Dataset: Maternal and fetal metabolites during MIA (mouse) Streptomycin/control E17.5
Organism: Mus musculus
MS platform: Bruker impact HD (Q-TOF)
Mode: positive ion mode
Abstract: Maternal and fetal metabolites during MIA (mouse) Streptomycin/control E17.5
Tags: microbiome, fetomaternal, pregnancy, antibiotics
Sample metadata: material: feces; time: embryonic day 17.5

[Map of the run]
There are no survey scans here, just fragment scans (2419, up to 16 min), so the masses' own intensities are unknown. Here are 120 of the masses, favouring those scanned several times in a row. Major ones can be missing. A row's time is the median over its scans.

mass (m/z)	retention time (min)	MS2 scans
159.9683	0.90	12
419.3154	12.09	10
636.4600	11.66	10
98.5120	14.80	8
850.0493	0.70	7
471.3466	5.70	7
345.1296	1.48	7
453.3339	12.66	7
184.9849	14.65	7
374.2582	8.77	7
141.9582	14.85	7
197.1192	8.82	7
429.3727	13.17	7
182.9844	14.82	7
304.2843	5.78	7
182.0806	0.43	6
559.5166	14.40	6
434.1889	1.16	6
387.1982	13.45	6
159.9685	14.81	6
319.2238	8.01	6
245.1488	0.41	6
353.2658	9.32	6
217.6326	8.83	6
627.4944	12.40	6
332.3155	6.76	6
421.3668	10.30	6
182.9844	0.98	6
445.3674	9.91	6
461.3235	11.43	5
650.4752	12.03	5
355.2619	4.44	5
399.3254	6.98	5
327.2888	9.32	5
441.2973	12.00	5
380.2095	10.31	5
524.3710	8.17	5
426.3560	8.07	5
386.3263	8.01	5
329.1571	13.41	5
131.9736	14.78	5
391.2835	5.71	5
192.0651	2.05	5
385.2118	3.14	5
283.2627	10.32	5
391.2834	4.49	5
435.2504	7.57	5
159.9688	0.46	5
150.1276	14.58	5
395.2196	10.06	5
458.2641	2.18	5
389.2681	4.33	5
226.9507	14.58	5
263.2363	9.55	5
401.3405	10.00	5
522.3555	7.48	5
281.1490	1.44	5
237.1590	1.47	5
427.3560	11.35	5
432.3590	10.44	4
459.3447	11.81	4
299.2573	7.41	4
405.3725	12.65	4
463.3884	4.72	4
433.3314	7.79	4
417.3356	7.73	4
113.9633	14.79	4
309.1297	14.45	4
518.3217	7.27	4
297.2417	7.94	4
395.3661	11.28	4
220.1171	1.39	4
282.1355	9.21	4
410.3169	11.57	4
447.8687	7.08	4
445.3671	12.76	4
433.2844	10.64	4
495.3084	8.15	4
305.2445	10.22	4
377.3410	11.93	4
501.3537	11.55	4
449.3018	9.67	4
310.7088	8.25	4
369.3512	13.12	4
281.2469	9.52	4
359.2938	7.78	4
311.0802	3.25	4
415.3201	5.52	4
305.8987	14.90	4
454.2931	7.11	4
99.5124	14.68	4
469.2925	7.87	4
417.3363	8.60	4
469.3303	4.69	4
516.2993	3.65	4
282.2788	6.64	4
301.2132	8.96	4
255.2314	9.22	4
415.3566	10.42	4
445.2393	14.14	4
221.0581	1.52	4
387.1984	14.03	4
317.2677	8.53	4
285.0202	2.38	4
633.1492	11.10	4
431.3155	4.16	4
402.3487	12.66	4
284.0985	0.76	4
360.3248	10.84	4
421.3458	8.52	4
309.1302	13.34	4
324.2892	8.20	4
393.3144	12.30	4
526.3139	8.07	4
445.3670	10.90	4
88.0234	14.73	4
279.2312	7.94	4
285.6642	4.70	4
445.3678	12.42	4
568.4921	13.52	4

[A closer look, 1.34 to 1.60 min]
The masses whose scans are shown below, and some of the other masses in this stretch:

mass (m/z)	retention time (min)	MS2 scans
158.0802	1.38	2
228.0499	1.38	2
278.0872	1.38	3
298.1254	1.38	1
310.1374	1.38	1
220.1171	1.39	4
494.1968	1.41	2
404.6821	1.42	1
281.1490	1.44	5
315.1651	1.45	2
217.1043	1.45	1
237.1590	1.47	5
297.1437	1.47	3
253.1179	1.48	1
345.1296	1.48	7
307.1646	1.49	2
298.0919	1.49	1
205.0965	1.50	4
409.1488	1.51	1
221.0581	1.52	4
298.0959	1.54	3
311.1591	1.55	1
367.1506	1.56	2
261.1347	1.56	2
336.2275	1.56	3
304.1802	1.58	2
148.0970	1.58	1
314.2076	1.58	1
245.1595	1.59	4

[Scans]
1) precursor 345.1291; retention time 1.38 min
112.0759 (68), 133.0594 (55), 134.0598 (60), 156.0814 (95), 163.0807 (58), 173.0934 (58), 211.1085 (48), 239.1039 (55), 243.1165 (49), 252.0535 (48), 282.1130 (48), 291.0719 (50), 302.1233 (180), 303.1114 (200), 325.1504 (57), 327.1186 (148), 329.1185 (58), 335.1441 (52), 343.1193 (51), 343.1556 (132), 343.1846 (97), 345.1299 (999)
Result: Mass differences fit H2O to 327.1186, HNCO to 302.1233. Small ions: 112.0759 C6H10NO+.

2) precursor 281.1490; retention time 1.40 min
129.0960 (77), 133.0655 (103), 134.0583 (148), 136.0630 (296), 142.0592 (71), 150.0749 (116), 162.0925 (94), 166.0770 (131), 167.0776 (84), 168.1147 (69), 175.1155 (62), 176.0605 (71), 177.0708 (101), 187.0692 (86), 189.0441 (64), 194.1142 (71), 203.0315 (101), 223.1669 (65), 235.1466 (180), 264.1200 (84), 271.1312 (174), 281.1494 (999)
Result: C14H21N2O4+; most likely C14H20N2O4 as [M+H]+. No structure assigned.

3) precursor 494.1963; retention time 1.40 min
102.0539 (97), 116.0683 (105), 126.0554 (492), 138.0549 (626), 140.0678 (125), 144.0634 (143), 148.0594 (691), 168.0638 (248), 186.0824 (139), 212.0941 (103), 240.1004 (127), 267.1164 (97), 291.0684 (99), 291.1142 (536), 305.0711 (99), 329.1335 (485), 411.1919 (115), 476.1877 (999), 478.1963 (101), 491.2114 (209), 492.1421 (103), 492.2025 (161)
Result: C19H32N3O12+; most likely C19H31N3O12 as [M+H]+. No structure assigned.
Chance of each structure for C19H31N3O12 [M+H]+:
- CC(=O)NC1C(O)OC(CO)C(O)C1OC(C)C(=O)NC(C)C(=O)NC(CCC(=O)O)C(=O)O: 0.39
- CC(=O)NC1C(O)OC(CO)C(O)C1OCCC(=O)NC(C)C(=O)NC(CCC(=O)O)C(=O)O (in silico): 0.03
- not listed: 0.58
Peak formulas, by exact mass:
- 102.0539 C4H8NO2+
- 126.0554 C6H8NO2+
- 138.0549 C7H8NO2+
- 148.0594 C5H10NO4+
- 212.0941 C13H12N2O+•
- 240.1004 C15H14NO2+
- 305.0711 C8H17O12+
- 329.1335 C14H21N2O7+
- 476.1877 C19H30N3O11+ (H2O lost)

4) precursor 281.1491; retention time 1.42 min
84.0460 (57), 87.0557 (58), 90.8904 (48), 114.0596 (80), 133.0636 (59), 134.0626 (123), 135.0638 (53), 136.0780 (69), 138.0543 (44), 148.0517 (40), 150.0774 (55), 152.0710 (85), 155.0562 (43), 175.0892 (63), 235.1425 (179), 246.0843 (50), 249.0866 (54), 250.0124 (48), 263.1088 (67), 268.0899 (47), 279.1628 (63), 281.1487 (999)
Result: Tentative composition C14H21N2O4+.

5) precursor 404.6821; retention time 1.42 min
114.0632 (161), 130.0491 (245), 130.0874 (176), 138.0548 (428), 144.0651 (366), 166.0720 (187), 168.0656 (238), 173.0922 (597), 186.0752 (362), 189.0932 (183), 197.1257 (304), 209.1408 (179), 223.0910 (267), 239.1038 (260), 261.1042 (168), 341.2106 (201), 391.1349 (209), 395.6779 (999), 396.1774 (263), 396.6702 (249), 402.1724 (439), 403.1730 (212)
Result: Small ions: 168.0656 C8H10NO3+, 166.0720 C6H8N5O+, 144.0651 C6H10NO3+, 138.0548 C7H8NO2+, 130.0491 C5H8NO3+.

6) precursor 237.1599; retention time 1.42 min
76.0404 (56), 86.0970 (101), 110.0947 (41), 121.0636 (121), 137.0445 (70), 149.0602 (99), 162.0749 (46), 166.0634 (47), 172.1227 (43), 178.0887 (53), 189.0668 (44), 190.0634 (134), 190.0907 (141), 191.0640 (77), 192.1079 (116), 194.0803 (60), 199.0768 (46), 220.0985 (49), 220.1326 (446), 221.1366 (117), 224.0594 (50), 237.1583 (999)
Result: Tentative composition C13H21N2O2+.

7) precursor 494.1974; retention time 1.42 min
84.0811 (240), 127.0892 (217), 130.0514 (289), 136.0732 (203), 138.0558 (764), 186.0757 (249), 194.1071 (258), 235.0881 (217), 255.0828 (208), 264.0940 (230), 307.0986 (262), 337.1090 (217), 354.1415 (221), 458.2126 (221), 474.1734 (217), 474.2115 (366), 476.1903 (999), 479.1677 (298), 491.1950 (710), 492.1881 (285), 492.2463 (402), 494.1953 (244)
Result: Tentative composition C19H32N3O12+. This scan alone may not settle the call.

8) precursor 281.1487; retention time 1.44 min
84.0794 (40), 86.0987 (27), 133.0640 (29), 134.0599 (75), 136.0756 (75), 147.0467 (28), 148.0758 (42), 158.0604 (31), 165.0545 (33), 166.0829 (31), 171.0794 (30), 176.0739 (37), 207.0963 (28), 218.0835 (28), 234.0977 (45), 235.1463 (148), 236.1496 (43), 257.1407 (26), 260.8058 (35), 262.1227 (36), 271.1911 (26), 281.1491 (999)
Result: Tentative composition C14H21N2O4+. This scan alone may not settle the call.

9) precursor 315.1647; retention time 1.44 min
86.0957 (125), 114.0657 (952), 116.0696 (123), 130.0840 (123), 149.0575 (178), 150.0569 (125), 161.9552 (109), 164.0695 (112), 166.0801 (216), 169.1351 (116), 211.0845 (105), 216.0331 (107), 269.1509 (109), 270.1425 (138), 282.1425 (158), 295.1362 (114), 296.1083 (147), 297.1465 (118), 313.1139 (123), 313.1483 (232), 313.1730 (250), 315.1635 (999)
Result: Mass differences fit CH3NO to 270.1425. Small ions: 114.0657 C4H8N3O+, 86.0957 C5H12N+.

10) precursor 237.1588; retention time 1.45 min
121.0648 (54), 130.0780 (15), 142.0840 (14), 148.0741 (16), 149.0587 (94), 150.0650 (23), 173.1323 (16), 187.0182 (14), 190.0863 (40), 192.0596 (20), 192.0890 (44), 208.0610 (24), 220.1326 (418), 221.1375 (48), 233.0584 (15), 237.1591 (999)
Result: C13H21N2O2+; most likely C13H20N2O2 as [M+H]+. No structure assigned. This scan alone may not settle the call.
Chance of each structure for C13H20N2O2 [M+H]+:
- N-(4-aminobutyl)-3-(2-hydroxyphenyl)propanamide, NCCCCNC(=O)CCc1ccccc1O: 0.28
- N-(4-aminobutyl)-3-(4-hydroxyphenyl)propanimidic acid, NCCCCNC(=O)CCc1ccc(O)cc1: 0.08
- not listed: 0.64
Peak formulas, by exact mass:
- 121.0648 C8H9O+
- 149.0587 C9H9O2+ (C4H12N2 lost)
- 220.1326 C13H18NO2+ (NH3 lost)
- 237.1591 C13H21N2O2+ precursor

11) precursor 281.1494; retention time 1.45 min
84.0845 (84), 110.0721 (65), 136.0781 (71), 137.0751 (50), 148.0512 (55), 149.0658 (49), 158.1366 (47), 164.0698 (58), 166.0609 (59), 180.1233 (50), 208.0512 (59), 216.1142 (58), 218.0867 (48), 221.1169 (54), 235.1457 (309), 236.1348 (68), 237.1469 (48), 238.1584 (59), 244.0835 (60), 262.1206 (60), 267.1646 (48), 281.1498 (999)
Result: Tentative composition C14H21N2O4+. This scan alone may not settle the call.

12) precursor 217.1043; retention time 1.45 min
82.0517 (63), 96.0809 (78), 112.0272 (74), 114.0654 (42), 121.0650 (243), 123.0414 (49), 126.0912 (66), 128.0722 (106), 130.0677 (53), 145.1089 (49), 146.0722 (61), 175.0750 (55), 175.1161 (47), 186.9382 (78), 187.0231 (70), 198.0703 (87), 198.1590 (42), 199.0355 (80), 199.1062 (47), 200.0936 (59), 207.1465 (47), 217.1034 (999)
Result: Small ions: 126.0912 C7H12NO+, 114.0654 C4H8N3O+, 96.0809 C6H10N+.

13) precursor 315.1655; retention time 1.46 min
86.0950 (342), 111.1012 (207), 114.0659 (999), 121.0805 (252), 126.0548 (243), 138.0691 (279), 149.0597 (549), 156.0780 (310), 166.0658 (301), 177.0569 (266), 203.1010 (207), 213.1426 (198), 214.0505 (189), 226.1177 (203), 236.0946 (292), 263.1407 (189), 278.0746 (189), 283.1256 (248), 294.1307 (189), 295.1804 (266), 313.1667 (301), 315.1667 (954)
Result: Small ions: 126.0548 C6H8NO2+, 114.0659 C4H8N3O+.

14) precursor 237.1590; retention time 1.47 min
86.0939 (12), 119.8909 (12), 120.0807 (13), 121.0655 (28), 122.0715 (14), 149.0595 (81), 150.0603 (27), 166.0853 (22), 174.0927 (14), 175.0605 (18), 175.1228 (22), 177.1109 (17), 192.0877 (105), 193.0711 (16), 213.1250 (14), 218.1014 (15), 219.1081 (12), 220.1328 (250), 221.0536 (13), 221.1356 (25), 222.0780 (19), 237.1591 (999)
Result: Tentative composition C13H21N2O2+.
Chance of each structure for C13H20N2O2 [M+H]+:
- methyl 4-[(4-aminobutylamino)methyl]benzoate, COC(=O)c1ccc(CNCCCCN)cc1: 0.19
- not listed: 0.81
Peak formulas, by exact mass:
- 120.0807 C8H10N+
- 149.0595 C9H9O2+ (C4H12N2 lost)
- 166.0853 C9H12NO2+ (C4H9N lost)
- 175.1228 C11H15N2+ (C2H6O2 lost)
- 220.1328 C13H18NO2+ (NH3 lost)
- 237.1591 C13H21N2O2+ precursor

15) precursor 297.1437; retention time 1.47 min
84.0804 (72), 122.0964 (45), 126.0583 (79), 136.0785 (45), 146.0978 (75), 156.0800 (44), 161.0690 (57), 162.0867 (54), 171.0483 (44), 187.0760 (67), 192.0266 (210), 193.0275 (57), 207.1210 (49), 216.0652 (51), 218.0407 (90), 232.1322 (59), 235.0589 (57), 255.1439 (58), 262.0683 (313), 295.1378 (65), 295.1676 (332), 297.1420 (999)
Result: Tentative composition C14H21N2O5+. The call may need more than this one scan.

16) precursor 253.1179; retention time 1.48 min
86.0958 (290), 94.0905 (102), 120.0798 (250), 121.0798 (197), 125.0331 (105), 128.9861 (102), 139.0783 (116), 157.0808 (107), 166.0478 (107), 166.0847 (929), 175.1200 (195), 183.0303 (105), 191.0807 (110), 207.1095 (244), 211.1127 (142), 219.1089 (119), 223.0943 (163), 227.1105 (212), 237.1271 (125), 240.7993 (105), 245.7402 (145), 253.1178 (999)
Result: Tentative composition C12H17N2O4+.

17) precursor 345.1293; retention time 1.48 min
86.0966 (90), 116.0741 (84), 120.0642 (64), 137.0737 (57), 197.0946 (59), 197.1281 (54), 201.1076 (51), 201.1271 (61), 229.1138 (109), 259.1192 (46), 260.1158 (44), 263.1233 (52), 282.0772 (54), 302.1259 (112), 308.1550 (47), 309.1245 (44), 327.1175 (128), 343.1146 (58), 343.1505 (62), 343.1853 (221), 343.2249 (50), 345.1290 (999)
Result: Tentative composition C14H21N2O8+. The call may need more than this one scan.

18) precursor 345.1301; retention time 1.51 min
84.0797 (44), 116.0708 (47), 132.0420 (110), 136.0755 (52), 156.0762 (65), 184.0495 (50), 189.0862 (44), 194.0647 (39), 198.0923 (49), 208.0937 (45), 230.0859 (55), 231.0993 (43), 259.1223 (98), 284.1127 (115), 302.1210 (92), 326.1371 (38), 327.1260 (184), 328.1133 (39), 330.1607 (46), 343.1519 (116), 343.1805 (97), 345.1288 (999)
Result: Small ions: 156.0762 C6H10N3O2+, 136.0755 C8H10NO+, 116.0708 C5H10NO2+. Commonly read as 136.0755 (tyrosine immonium), though other structures fit.

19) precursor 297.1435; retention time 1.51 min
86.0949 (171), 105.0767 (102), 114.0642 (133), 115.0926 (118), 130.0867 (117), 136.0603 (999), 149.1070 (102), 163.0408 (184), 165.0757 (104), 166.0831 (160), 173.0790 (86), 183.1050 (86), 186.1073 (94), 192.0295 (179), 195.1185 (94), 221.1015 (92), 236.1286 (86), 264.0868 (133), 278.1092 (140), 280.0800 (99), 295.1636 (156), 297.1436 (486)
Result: Tentative composition C14H21N2O5+. The call may need more than this one scan.
Peak formulas, by exact mass:
- 130.0867 C6H12NO2+
- 136.0603 C4H10NO4+
- 149.1070 C9H13N2+
- 165.0757 C6H13O5+
- 297.1436 C14H21N2O5+ precursor

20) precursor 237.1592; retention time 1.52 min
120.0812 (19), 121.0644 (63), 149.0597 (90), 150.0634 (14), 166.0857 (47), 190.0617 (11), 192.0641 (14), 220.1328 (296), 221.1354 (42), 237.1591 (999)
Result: C13H21N2O2+; most likely C13H20N2O2 as [M+H]+. No structure assigned.
Chance of each structure for C13H20N2O2 [M+H]+:
- N-(4-aminobutyl)-3-(2-hydroxyphenyl)propanamide, NCCCCNC(=O)CCc1ccccc1O: 0.31
- N-(4-aminobutyl)-3-(4-hydroxyphenyl)propanimidic acid, NCCCCNC(=O)CCc1ccc(O)cc1: 0.09
- not listed: 0.60
Peak formulas, by exact mass:
- 120.0812 C8H10N+
- 121.0644 C8H9O+
- 149.0597 C9H9O2+ (C4H12N2 lost)
- 166.0857 C9H12NO2+ (C4H9N lost)
- 220.1328 C13H18NO2+ (NH3 lost)
- 237.1591 C13H21N2O2+ precursor

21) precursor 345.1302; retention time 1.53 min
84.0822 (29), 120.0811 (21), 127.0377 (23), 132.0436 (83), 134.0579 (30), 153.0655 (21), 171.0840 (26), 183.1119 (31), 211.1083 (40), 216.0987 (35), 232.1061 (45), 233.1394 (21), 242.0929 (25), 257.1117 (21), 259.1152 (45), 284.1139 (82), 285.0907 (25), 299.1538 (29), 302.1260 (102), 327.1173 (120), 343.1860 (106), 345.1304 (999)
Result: Small ions: 153.0655 C7H9N2O2+.

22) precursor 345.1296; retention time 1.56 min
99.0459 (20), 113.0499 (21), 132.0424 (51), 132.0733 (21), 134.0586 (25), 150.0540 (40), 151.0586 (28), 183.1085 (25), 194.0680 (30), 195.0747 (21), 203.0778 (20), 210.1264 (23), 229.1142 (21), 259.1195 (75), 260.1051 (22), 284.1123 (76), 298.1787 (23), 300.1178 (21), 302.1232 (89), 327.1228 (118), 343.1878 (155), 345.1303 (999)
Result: Mass differences fit HNCO to 302.1232.

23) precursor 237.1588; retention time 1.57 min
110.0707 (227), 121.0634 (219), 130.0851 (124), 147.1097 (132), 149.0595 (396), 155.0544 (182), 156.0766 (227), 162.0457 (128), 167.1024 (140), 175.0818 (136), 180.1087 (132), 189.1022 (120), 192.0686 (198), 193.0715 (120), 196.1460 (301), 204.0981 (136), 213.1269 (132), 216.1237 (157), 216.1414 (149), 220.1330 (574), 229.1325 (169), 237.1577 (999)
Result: Ion formula C13H21N2O2+; adduct and structure open. This scan alone may not settle the call.

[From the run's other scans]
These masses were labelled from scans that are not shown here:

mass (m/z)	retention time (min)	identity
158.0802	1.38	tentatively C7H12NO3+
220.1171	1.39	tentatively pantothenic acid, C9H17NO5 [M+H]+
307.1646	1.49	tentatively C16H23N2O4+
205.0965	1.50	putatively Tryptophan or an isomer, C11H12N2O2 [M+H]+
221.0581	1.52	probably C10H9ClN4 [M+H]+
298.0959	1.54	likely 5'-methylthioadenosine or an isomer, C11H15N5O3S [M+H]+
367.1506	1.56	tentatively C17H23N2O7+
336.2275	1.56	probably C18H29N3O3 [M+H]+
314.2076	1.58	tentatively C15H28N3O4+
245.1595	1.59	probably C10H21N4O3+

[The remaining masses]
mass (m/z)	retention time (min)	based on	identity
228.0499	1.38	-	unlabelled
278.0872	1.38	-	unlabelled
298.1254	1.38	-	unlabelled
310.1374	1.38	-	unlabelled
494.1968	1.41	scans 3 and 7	probably C19H31N3O12 [M+H]+
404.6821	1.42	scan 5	unlabelled
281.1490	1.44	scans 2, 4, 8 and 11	probably C14H20N2O4 [M+H]+
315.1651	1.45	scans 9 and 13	unlabelled
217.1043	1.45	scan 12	unlabelled
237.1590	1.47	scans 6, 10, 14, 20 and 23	probably C13H20N2O2 [M+H]+
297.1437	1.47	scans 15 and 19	tentatively C14H21N2O5+
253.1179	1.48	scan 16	tentatively C12H17N2O4+
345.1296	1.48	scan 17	tentatively C14H21N2O8+
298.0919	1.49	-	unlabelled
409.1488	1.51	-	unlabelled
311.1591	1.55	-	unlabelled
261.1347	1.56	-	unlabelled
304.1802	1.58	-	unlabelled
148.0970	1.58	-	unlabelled